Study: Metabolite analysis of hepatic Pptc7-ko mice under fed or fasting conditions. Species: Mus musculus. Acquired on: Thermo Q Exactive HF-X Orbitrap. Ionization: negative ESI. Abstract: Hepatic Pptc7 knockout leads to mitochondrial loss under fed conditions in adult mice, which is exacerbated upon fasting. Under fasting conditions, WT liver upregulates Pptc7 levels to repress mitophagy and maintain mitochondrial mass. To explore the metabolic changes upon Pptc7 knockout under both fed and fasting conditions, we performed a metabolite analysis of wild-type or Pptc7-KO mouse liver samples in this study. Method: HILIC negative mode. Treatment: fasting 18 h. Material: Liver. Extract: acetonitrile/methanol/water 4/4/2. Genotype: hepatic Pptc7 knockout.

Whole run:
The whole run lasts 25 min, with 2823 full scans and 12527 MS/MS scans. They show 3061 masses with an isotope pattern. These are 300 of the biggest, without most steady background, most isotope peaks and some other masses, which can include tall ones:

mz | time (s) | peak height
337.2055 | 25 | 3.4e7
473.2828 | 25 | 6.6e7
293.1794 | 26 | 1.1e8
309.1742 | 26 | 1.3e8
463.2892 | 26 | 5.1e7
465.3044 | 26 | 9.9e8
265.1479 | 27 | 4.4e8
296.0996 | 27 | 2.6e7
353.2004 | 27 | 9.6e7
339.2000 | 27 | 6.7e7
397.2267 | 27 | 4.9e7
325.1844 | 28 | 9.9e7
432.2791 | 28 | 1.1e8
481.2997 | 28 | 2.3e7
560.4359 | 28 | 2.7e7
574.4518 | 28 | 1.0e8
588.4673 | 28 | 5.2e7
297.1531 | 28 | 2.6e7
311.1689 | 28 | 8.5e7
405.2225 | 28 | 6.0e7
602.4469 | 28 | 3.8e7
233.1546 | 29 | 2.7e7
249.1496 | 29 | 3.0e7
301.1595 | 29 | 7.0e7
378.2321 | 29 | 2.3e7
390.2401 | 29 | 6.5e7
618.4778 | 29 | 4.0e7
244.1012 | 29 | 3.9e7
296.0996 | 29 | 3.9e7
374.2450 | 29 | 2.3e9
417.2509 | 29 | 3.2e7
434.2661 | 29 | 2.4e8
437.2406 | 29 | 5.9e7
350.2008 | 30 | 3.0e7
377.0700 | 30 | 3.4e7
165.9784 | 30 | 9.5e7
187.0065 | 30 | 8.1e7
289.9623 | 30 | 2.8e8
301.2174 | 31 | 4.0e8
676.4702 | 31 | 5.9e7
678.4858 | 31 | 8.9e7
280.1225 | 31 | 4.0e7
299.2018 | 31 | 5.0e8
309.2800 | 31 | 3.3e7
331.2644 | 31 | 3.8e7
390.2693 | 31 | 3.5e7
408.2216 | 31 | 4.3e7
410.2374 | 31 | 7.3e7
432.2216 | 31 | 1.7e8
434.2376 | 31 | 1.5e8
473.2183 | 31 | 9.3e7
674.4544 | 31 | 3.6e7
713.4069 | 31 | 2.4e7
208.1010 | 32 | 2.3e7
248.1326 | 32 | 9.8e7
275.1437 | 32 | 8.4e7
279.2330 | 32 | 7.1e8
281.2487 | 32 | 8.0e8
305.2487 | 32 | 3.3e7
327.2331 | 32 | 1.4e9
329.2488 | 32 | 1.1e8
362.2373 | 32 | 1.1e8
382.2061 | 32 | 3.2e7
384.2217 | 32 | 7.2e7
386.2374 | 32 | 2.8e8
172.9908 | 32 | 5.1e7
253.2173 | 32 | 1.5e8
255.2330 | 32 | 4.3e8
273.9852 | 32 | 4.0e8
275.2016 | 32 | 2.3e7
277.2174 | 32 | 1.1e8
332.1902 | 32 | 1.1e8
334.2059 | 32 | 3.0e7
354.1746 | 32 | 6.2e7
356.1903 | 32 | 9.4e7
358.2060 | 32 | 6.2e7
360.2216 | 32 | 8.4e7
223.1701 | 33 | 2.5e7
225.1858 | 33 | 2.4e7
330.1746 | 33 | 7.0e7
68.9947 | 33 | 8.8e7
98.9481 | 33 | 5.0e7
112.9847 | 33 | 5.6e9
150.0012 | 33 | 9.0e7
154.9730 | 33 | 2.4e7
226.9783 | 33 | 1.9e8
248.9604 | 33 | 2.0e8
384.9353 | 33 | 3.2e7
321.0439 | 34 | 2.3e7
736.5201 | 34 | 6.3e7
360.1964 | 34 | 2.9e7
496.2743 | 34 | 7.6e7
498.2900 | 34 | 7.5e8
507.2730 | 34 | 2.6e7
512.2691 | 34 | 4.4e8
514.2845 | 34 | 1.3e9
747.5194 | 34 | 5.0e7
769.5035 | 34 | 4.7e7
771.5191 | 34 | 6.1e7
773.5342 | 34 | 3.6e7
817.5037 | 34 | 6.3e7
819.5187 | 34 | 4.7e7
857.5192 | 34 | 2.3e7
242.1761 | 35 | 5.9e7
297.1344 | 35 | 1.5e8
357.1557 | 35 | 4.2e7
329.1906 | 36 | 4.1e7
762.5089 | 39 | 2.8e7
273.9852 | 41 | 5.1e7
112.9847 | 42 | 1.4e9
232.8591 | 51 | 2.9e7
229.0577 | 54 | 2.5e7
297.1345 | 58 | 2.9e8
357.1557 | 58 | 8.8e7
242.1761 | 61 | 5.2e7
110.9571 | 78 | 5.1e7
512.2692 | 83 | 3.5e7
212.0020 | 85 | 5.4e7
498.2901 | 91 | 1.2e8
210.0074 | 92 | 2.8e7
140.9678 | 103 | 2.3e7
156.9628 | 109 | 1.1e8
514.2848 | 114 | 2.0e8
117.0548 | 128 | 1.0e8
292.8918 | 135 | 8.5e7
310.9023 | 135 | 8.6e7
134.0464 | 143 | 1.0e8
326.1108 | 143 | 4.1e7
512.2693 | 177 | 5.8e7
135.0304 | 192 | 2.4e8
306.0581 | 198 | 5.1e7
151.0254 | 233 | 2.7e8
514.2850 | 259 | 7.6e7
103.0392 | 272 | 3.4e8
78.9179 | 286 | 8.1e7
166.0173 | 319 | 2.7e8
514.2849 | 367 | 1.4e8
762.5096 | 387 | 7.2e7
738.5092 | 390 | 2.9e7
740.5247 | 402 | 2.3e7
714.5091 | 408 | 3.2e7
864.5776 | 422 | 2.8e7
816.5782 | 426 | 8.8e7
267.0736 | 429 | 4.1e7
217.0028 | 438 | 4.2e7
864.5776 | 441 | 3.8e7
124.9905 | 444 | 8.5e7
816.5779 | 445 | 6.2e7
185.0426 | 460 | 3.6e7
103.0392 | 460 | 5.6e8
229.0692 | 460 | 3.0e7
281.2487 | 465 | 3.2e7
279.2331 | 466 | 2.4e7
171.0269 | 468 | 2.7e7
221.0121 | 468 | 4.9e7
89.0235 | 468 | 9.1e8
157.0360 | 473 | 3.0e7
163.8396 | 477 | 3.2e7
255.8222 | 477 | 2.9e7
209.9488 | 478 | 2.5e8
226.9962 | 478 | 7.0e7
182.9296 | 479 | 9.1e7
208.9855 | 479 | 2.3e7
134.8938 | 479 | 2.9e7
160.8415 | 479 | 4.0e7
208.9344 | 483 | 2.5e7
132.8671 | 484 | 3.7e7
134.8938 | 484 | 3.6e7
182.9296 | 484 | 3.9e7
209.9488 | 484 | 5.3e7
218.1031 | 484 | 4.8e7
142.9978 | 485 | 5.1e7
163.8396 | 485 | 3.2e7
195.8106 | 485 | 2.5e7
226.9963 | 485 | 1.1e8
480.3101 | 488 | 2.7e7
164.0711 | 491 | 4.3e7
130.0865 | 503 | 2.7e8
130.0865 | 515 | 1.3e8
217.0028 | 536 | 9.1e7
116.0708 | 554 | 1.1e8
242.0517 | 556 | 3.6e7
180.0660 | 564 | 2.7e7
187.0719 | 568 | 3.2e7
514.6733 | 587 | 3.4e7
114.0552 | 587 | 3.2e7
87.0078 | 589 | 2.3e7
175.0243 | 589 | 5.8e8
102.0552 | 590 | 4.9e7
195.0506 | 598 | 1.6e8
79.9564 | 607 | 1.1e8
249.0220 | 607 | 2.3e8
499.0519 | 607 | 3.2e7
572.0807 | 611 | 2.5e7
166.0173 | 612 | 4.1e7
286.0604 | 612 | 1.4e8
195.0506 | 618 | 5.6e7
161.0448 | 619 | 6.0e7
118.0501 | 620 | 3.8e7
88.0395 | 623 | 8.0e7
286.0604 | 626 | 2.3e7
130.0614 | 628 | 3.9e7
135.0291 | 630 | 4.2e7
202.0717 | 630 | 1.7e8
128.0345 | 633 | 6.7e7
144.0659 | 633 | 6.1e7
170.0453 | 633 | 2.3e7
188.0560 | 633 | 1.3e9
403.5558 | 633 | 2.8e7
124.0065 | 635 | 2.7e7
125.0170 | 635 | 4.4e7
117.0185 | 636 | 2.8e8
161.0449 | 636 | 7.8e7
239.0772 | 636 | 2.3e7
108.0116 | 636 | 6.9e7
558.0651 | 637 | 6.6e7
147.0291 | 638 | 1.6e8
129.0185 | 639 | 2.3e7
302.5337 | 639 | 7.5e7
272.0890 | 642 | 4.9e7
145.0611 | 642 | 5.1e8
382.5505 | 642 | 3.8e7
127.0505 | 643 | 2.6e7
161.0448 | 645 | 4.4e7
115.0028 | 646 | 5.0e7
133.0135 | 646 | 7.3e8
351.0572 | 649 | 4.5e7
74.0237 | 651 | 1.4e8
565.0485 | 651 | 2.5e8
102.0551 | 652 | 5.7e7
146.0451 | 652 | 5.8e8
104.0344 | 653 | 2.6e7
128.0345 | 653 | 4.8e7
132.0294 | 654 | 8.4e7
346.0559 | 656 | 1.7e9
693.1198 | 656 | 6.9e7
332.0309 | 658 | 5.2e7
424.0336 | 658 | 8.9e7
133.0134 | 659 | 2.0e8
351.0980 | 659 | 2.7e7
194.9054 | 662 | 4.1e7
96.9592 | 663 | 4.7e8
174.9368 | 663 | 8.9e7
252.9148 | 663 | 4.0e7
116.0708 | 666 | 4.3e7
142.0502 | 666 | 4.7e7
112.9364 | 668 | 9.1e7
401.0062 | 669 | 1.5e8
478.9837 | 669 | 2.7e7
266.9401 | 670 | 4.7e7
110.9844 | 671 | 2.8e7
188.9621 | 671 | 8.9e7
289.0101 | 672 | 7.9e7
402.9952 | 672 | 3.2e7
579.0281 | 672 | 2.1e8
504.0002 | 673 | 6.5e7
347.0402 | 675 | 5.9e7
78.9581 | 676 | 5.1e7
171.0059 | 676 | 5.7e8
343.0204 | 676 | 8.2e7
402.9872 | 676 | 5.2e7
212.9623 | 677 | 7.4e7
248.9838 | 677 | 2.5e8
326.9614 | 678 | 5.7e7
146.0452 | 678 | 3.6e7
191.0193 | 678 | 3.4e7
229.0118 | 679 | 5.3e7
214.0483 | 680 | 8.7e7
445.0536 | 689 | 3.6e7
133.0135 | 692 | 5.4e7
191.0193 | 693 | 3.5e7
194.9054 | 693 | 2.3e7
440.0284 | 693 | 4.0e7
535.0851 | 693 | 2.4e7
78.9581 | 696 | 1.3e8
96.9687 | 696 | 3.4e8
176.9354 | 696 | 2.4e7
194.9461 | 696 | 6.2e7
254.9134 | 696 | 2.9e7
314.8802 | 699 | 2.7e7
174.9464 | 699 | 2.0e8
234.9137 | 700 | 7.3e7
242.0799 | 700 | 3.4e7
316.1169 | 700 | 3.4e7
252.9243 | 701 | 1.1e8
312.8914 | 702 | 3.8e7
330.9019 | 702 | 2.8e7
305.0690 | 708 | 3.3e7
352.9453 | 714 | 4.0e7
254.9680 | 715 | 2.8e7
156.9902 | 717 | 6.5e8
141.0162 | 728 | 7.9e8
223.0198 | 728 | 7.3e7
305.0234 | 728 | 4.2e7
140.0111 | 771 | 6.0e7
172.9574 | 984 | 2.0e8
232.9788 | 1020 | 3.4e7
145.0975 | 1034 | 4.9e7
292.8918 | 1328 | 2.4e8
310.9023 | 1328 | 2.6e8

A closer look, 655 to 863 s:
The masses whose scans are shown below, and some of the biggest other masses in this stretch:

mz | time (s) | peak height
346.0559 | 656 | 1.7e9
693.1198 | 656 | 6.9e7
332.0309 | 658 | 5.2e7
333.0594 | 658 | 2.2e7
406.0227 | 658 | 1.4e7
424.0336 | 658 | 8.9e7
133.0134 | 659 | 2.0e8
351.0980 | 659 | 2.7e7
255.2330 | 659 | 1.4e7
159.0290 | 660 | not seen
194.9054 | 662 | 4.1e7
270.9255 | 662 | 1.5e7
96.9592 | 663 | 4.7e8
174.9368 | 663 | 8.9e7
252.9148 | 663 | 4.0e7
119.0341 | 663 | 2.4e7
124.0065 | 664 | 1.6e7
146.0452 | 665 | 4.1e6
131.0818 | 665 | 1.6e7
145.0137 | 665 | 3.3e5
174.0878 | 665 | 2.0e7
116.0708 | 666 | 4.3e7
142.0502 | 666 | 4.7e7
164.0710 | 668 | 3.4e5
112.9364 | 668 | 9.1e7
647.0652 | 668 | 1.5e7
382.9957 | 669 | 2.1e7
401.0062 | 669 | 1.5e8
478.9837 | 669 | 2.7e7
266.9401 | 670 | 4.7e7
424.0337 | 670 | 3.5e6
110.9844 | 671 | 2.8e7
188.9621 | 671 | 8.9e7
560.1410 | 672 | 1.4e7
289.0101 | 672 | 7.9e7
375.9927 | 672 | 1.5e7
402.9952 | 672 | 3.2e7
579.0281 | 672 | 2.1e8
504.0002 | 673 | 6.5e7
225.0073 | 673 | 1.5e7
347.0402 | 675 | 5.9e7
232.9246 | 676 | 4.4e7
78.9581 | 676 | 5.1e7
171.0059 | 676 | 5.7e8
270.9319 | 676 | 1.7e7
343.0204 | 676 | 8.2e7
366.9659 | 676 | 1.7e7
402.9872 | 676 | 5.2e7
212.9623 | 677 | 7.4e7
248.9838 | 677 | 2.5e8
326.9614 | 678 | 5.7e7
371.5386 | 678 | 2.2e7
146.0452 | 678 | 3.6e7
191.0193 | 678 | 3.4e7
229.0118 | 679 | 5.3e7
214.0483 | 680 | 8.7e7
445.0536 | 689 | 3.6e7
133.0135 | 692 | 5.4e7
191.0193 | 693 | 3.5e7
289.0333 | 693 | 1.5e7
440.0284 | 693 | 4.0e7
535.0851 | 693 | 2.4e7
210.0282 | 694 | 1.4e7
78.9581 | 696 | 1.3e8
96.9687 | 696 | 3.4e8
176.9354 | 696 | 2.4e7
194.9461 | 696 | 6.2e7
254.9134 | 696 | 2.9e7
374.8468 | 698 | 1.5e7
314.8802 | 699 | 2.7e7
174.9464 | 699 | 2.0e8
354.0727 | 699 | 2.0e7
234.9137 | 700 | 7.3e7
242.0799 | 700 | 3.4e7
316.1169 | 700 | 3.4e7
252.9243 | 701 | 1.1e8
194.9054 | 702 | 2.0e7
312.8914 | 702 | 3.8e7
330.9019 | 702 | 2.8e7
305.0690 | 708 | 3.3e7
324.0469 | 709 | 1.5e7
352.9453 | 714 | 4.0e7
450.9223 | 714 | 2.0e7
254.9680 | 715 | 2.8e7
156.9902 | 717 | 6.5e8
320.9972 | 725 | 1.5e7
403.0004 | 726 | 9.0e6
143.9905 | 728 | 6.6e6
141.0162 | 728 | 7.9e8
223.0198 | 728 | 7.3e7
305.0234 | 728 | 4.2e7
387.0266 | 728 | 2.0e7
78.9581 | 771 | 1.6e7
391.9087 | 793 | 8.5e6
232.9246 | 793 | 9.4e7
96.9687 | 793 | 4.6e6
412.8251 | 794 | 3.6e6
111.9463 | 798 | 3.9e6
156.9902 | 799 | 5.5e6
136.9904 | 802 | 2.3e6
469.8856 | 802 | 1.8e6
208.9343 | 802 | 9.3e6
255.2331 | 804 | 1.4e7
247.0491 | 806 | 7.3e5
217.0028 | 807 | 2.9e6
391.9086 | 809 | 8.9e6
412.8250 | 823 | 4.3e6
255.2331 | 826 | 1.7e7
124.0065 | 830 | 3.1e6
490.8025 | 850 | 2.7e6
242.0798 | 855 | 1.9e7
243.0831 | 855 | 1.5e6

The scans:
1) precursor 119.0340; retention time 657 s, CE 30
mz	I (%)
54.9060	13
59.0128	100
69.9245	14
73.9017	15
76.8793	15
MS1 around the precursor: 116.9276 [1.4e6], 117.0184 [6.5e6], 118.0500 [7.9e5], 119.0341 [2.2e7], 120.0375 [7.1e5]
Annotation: Possibly a dimer of the ion at 59.0128. Mass differences fit C2H4O2 to 59.0128. No confident formula. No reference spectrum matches.

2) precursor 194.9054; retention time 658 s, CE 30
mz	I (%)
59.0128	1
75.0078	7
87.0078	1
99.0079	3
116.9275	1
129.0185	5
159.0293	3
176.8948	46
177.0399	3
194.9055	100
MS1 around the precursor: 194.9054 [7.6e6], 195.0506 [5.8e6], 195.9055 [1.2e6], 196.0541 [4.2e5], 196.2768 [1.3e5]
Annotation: Reads as inorganic or metal-containing ion. This scan alone may not settle the call.

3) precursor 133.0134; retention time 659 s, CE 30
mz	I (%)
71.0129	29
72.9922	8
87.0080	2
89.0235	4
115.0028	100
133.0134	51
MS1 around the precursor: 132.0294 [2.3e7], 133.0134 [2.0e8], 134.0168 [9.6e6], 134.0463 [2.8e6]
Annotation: [M-H]- of C4H6O5; probably Malic acid, O=C(O)CC(O)C(=O)O or a near isomer.
Possible structures for C4H6O5 [M-H]- (probability):
Malic acid, O=C(O)CC(O)C(=O)O: 0.36
2,3-dihydroxy-4-oxobutanoic acid, O=CC(O)C(O)C(=O)O: 0.09
2,4,4-trihydroxybut-3-enoic acid, O=C(O)C(O)C=C(O)O: 0.08
3,4,4-trihydroxybut-2-enoic acid, O=C(O)C=C(O)C(O)O: 0.04
not listed: 0.43
Peaks:
m/z 71.0129 C3H3O2- loss of CH2O3
m/z 72.9922 C2HO3- loss of C2H4O2
m/z 89.0235 C3H5O3- loss of CO2
m/z 115.0028 C4H3O4- loss of H2O
m/z 133.0134 C4H5O5- precursor

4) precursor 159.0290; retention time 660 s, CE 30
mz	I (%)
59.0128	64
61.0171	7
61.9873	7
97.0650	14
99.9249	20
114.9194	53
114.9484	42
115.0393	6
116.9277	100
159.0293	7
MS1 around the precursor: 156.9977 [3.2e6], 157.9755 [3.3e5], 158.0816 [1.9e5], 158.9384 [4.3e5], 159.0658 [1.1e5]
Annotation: The ion is C6H7O5-. Much of the strong signal is not assigned to this ion.

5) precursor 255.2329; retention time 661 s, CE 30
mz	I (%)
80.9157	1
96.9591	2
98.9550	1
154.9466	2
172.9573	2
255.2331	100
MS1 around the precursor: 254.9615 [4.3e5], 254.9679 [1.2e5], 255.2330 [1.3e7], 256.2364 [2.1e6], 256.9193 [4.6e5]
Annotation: The ion is C16H31O2-.

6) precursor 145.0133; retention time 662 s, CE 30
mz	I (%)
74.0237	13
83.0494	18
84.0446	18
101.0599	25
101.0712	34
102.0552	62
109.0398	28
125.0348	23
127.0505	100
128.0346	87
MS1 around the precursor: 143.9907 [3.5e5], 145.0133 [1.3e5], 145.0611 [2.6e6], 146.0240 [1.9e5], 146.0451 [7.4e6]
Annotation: No confident formula. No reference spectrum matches. The spectrum may be mixed.

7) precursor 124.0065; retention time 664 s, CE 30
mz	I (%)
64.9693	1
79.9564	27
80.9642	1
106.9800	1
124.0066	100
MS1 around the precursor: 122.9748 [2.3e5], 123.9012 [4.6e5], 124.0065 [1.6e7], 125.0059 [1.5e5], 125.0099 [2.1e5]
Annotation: Reads as inorganic or metal-containing ion.

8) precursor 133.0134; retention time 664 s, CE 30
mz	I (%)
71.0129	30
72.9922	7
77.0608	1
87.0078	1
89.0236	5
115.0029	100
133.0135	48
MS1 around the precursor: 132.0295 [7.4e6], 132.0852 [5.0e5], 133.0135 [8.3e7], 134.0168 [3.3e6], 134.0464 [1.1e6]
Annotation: [M-H]- of C4H6O5; probably Malic acid, O=C(O)CC(O)C(=O)O or a near isomer.
Possible structures for C4H6O5 [M-H]- (probability):
Malic acid, O=C(O)CC(O)C(=O)O: 0.36
2,3-dihydroxy-4-oxobutanoic acid, O=CC(O)C(O)C(=O)O: 0.09
2,4,4-trihydroxybut-3-enoic acid, O=C(O)C(O)C=C(O)O: 0.08
3,4,4-trihydroxybut-2-enoic acid, O=C(O)C=C(O)C(O)O: 0.04
not listed: 0.43
Peaks:
m/z 71.0129 C3H3O2- loss of CH2O3
m/z 72.9922 C2HO3- loss of C2H4O2
m/z 89.0236 C3H5O3- loss of CO2
m/z 115.0029 C4H3O4- loss of H2O
m/z 133.0135 C4H5O5- precursor

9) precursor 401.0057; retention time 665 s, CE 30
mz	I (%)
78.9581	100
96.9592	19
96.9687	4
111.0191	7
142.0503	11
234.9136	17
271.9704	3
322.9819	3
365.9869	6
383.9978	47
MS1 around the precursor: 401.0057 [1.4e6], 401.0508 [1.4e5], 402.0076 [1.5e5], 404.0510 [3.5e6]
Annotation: Reads as inorganic or metal-containing ion.

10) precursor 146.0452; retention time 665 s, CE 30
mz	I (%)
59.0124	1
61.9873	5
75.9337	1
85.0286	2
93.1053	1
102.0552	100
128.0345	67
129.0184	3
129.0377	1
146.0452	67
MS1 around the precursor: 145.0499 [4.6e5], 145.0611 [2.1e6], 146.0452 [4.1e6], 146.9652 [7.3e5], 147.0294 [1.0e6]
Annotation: [M-H]- of C5H9NO4, probably glutamic acid, NC(CCC(=O)O)C(=O)O. Class: Carboxylic acids and derivatives.
Possible structures for C5H9NO4 [M-H]- (probability):
glutamic acid, NC(CCC(=O)O)C(=O)O: 0.90
not listed: 0.10
Peaks:
m/z 102.0552 C4H8NO2- loss of CO2
m/z 128.0345 C5H6NO3- loss of H2O
m/z 146.0452 C5H8NO4- precursor

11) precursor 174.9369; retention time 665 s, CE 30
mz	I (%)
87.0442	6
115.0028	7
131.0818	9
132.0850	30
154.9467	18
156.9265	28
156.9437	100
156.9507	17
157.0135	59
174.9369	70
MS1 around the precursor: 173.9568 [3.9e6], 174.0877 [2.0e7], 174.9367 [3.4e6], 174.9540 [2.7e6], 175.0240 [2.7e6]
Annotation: Reads as inorganic or metal-containing ion. This scan alone may not settle the call. The spectrum may be mixed.

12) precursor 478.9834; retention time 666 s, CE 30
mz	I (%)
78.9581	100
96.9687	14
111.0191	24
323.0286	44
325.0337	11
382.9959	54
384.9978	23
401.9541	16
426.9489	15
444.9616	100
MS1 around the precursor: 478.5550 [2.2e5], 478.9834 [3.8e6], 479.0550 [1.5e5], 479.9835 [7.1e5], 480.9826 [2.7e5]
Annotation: Reads as inorganic or metal-containing ion.

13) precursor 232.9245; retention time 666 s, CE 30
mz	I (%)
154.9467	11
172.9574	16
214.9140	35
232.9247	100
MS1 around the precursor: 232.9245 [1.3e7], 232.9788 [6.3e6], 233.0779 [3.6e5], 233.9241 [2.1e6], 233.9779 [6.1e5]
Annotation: Reads as inorganic or metal-containing ion.

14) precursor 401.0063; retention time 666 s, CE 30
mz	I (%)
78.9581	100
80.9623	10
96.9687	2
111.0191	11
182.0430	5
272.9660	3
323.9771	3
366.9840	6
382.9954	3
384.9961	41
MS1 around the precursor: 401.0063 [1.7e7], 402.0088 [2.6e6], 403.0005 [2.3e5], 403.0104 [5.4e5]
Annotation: Reads as inorganic or metal-containing ion.

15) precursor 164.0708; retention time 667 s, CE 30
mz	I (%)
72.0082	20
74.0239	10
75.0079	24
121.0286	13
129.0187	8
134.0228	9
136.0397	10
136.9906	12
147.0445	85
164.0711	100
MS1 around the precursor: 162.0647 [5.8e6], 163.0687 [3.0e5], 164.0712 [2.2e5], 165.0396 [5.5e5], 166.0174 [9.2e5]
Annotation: Ion C9H10NO2-, likely [M-H]- of C9H11NO2; structure open.
Possible structures for C9H11NO2 [M-H]- (probability):
Phenylalanine, NC(Cc1ccccc1)C(=O)O: 0.22
not listed: 0.78
Peaks:
m/z 72.0082 C2H2NO2- loss of C7H8
m/z 74.0239 C2H4NO2- loss of C7H6
m/z 121.0286 C7H5O2- loss of C2H5N
m/z 136.0397 C7H6NO2- loss of C2H4
m/z 147.0445 C9H7O2- loss of NH3
m/z 164.0711 C9H10NO2- precursor

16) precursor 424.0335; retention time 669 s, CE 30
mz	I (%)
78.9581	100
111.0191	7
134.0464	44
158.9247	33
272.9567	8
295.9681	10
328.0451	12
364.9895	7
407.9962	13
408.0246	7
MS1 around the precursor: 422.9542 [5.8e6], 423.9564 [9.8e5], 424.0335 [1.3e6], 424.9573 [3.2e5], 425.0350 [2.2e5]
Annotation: Ion formula probably C11H15N5O9PS-. This scan alone may not settle the call.
Possible structures for C11H16N5O9PS [M-H]- (probability):
Nc1ncnc2c1ncn2C1OC(COP(=O)(O)CS(=O)(=O)O)C(O)C1O: 0.13
not listed: 0.87
Peaks:
m/z 78.9581 O3P-
m/z 111.0191 C4H3N2O2-
m/z 134.0464 C5H4N5-

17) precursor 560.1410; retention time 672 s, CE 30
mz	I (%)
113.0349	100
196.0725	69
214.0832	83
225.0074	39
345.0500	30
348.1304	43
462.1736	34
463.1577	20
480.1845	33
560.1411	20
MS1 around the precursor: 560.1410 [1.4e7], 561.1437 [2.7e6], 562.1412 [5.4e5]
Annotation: No confident formula. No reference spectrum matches.

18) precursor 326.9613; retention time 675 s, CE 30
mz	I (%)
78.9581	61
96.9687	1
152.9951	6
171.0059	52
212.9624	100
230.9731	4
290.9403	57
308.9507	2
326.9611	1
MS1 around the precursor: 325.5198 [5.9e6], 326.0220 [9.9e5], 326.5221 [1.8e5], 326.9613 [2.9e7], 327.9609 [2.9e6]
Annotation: Reads as inorganic or metal-containing ion.

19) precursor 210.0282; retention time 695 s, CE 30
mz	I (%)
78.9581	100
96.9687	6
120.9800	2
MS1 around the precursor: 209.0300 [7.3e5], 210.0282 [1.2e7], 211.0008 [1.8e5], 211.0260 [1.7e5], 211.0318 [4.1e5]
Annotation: [M-H]- of C4H10N3O5P, probably Phosphocreatine, CN(CC(=O)O)C(=N)NP(=O)(O)O. Class: Carboxylic acids and derivatives.
Possible structures for C4H10N3O5P [M-H]- (probability):
Phosphocreatine, CN(CC(=O)O)C(=N)NP(=O)(O)O: 0.75
not listed: 0.25
Peaks:
m/z 78.9581 O3P- metaphosphate
m/z 96.9687 H2O4P- dihydrogen phosphate

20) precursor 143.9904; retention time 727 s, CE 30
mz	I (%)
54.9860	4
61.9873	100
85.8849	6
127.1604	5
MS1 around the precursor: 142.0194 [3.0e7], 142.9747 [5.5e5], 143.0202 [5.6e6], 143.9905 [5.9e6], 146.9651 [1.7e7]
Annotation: Reads as inorganic or metal-containing ion.

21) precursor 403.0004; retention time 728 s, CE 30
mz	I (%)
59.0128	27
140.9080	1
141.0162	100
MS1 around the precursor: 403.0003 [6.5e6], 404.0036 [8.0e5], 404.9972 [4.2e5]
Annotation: Reads as salt cluster ion (C10H15O10Na3K-).

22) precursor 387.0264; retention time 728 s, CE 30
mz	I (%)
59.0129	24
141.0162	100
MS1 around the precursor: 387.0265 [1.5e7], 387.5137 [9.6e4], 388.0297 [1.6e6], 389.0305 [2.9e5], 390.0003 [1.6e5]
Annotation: Reads as salt cluster ion (C10H15O10Na4-).

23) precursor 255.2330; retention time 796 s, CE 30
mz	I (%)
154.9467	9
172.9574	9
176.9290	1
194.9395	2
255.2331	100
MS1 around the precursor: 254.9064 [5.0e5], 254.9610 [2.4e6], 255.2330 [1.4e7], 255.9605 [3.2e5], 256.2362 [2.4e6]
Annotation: Ion formula probably C16H31O2-.

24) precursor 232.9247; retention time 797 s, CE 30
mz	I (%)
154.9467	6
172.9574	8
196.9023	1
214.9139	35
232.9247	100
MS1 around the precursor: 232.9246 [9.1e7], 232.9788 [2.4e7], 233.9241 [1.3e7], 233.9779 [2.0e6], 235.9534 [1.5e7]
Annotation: Reads as inorganic or metal-containing ion.

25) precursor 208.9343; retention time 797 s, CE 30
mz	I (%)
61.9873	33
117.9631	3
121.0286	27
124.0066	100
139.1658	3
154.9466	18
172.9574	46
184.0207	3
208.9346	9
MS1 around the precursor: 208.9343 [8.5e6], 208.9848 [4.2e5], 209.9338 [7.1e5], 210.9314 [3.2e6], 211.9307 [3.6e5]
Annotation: Reads as metal adduct ion.

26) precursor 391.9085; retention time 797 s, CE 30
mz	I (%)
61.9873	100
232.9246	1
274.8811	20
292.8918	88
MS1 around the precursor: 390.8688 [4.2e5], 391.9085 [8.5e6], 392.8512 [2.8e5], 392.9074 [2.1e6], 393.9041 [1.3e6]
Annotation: Reads as inorganic or metal-containing ion.

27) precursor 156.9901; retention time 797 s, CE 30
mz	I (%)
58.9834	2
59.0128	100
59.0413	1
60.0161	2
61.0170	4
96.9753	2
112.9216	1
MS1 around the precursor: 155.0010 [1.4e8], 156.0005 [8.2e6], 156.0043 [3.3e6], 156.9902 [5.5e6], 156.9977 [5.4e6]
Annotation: Mass differences fit H3PO4 to 59.0128. No confident formula. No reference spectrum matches. The spectrum may be mixed.

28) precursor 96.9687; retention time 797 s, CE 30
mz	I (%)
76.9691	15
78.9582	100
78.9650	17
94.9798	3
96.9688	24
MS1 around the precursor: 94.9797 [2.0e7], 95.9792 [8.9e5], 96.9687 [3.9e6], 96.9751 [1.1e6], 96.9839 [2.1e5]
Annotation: Reads as inorganic or metal-containing ion.

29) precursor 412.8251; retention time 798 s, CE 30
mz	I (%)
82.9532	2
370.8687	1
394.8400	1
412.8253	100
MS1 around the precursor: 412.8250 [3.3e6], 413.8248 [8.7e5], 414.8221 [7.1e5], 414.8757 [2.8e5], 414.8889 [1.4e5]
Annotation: Reads as inorganic or metal-containing ion. This scan alone may not settle the call.

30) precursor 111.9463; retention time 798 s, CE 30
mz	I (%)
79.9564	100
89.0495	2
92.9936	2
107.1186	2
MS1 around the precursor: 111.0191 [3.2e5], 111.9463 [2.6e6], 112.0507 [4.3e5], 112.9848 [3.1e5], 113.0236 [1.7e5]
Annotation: Reads as inorganic or metal-containing ion.

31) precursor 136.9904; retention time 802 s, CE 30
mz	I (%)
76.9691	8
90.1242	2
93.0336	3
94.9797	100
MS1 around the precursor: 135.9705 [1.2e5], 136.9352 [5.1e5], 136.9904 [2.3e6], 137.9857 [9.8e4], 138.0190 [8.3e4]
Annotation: Reads as inorganic or metal-containing ion.

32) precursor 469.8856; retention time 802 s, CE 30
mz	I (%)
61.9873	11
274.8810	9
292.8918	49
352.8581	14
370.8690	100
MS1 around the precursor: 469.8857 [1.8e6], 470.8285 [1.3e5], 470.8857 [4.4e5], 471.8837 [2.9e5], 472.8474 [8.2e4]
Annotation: Reads as inorganic or metal-containing ion.

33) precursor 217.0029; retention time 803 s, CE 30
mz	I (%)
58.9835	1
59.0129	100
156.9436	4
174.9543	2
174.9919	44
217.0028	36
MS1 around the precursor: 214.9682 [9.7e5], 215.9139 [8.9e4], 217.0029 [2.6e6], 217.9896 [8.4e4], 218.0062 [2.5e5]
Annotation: Mass differences fit C2H2O to 174.9919. Formula candidates: C4H11O6P2- 0.18. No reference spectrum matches.

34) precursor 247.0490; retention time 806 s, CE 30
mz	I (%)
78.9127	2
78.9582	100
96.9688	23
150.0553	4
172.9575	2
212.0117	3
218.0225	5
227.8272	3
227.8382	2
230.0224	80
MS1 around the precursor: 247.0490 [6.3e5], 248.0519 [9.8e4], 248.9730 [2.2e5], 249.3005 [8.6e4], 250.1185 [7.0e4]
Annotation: [M-H]- of C8H13N2O5P, probably pyridoxamine phosphate, Cc1ncc(COP(=O)(O)O)c(CN)c1O. Class: Pyridines and derivatives.
Possible structures for C8H13N2O5P [M-H]- (probability):
pyridoxamine phosphate, Cc1ncc(COP(=O)(O)O)c(CN)c1O: 0.82
not listed: 0.18
Peaks:
m/z 78.9582 O3P- metaphosphate
m/z 96.9688 H2O4P- dihydrogen phosphate
m/z 218.0225 C7H9NO5P- loss of CH3N
m/z 230.0224 C8H9NO5P- loss of NH3

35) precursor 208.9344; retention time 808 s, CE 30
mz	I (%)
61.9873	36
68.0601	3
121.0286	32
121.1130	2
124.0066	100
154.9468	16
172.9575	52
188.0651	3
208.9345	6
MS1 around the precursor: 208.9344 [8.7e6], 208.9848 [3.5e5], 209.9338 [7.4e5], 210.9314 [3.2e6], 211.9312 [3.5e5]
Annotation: Reads as metal adduct ion.

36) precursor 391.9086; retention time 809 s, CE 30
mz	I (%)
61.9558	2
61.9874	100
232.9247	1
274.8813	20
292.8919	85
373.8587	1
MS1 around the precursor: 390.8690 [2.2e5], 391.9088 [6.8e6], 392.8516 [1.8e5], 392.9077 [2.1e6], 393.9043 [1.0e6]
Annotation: Reads as inorganic or metal-containing ion.

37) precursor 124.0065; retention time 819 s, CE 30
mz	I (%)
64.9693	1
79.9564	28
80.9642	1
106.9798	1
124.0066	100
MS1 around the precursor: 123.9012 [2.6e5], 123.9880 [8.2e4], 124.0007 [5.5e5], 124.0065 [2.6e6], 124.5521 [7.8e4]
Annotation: Reads as inorganic or metal-containing ion.

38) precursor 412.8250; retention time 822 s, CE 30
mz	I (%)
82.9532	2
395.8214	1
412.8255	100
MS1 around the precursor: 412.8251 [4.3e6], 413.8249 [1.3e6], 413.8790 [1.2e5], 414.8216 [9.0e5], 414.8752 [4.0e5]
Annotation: Reads as inorganic or metal-containing ion. This scan alone may not settle the call.

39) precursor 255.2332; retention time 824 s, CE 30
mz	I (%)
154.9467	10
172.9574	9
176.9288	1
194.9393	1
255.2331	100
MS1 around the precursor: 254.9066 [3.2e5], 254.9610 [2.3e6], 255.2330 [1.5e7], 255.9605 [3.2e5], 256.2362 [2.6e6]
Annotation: Ion formula probably C16H31O2-.

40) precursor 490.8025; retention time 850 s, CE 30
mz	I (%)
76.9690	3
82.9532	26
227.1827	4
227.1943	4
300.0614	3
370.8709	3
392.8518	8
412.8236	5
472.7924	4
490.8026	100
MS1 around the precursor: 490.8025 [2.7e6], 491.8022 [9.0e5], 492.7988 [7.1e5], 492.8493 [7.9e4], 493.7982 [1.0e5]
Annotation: Reads as inorganic or metal-containing ion.

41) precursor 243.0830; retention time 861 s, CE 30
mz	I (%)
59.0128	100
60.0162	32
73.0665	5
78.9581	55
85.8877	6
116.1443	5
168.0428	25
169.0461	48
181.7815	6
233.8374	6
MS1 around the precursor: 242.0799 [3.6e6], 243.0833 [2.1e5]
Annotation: Ion formula probably C7H17NO6P-. What was isolated is the M+1 isotope of that ion.

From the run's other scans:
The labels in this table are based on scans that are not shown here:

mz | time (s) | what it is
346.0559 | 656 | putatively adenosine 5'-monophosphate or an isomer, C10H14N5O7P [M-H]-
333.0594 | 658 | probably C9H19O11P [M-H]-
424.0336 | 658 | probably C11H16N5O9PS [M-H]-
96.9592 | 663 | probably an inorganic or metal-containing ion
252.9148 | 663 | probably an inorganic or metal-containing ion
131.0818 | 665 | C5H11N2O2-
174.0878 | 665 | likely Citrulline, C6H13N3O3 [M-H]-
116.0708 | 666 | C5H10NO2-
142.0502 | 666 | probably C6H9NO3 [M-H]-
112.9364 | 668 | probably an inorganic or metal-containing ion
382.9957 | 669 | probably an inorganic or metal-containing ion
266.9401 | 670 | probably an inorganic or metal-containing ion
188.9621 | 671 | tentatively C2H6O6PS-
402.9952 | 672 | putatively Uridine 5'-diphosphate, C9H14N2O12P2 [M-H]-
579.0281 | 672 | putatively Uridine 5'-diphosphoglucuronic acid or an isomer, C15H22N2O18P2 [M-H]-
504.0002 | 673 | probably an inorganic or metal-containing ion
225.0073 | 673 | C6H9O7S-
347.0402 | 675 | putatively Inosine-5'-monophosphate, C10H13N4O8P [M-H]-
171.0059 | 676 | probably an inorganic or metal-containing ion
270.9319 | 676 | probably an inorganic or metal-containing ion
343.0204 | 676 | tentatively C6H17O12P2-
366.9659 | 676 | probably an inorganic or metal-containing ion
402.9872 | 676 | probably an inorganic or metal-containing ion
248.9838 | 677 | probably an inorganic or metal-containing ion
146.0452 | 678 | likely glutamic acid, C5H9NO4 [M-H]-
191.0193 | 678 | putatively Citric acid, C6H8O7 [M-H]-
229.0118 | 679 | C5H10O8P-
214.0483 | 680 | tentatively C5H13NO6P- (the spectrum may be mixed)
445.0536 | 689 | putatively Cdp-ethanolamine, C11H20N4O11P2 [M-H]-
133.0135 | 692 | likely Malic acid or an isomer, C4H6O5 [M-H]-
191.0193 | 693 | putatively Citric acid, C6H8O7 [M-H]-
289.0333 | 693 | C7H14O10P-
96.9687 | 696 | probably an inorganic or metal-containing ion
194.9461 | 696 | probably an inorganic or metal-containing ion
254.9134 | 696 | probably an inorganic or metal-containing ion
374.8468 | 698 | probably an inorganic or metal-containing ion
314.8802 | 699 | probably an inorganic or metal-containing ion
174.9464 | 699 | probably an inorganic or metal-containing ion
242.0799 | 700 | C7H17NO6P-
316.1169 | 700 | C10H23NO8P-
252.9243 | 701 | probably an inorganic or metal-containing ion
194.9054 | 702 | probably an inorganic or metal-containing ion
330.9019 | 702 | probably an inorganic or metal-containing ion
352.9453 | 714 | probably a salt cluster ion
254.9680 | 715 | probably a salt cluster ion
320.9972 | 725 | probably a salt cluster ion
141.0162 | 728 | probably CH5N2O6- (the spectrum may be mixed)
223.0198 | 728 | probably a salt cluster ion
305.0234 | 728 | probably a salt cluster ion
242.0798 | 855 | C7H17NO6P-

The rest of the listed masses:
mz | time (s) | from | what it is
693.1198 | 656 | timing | probably [2M-H]- of the molecule that gives 346.0559 (putatively adenosine 5'-monophosphate or an isomer)
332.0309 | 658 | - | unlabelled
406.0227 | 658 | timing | probably [M-H-H2O]- of the molecule that gives 424.0336 (C11H16N5O9PS)
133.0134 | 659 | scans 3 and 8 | likely Malic acid or an isomer, C4H6O5 [M-H]-
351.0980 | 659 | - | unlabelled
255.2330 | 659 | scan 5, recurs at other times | probably C16H31O2- (perhaps background, or a peak's tail)
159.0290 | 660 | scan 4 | probably C6H7O5- (the spectrum may be mixed) (not in the survey scan, so doubtful)
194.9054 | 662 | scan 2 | probably an inorganic or metal-containing ion
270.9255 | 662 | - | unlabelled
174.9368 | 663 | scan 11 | probably an inorganic or metal-containing ion
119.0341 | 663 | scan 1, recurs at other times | unlabelled (perhaps background, or a peak's tail)
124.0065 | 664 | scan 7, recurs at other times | probably an inorganic or metal-containing ion (perhaps background, or a peak's tail)
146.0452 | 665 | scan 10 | likely glutamic acid, C5H9NO4 [M-H]-
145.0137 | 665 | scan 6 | unlabelled
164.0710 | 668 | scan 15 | probably C9H11NO2 [M-H]-
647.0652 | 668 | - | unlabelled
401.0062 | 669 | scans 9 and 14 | probably an inorganic or metal-containing ion
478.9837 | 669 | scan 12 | probably an inorganic or metal-containing ion
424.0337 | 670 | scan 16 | tentatively C11H15N5O9PS-
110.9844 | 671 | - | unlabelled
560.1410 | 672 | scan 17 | unlabelled
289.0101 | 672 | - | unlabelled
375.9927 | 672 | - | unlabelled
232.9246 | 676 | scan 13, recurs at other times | probably an inorganic or metal-containing ion (perhaps background, or a peak's tail)
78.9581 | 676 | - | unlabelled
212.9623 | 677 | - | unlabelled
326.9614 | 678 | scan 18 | probably an inorganic or metal-containing ion
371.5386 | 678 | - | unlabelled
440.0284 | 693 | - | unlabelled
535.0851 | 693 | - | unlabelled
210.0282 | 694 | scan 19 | likely Phosphocreatine, C4H10N3O5P [M-H]-
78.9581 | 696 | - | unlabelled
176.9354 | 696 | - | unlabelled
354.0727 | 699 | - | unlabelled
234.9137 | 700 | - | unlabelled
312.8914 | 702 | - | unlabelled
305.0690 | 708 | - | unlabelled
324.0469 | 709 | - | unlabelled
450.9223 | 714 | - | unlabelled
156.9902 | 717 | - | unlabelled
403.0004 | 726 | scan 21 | probably a salt cluster ion
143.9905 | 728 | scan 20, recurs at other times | probably an inorganic or metal-containing ion (perhaps background, or a peak's tail)
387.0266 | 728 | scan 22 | probably a salt cluster ion
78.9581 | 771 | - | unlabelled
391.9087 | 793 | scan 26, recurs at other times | probably an inorganic or metal-containing ion (perhaps background, or a peak's tail)
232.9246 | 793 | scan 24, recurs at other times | probably an inorganic or metal-containing ion (perhaps background, or a peak's tail)
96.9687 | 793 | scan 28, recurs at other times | probably an inorganic or metal-containing ion (perhaps background, or a peak's tail)
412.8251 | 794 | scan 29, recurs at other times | probably an inorganic or metal-containing ion (perhaps background, or a peak's tail)
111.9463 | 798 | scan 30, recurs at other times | probably an inorganic or metal-containing ion (perhaps background, or a peak's tail)
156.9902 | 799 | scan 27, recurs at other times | unlabelled (perhaps background, or a peak's tail)
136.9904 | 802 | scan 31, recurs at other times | probably an inorganic or metal-containing ion (perhaps background, or a peak's tail)
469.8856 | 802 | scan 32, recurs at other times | probably an inorganic or metal-containing ion (perhaps background, or a peak's tail)
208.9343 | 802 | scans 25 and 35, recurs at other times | probably a metal adduct ion (perhaps background, or a peak's tail)
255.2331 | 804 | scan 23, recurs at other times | tentatively C16H31O2- (perhaps background, or a peak's tail)
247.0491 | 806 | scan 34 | likely pyridoxamine phosphate, C8H13N2O5P [M-H]-
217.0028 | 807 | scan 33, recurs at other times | unlabelled (perhaps background, or a peak's tail)
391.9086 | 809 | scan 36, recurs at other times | probably an inorganic or metal-containing ion (perhaps background, or a peak's tail)
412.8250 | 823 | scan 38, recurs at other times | probably an inorganic or metal-containing ion (perhaps background, or a peak's tail)
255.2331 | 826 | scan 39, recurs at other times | tentatively C16H31O2- (perhaps background, or a peak's tail)
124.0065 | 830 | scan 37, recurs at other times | probably an inorganic or metal-containing ion (perhaps background, or a peak's tail)
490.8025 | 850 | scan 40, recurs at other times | probably an inorganic or metal-containing ion (perhaps background, or a peak's tail)
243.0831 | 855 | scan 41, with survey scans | probably an isotope peak of 242.0798

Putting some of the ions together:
- At 656 s, 2 masses probably come from one molecule, putatively adenosine 5'-monophosphate or an isomer (C10H14N5O7P): 346.0559 [M-H]- and 693.1198 [2M-H]-.
- At 658 s, 2 masses probably come from one molecule, C11H16N5O9PS: 424.0336 [M-H]- and 406.0227 [M-H-H2O]-.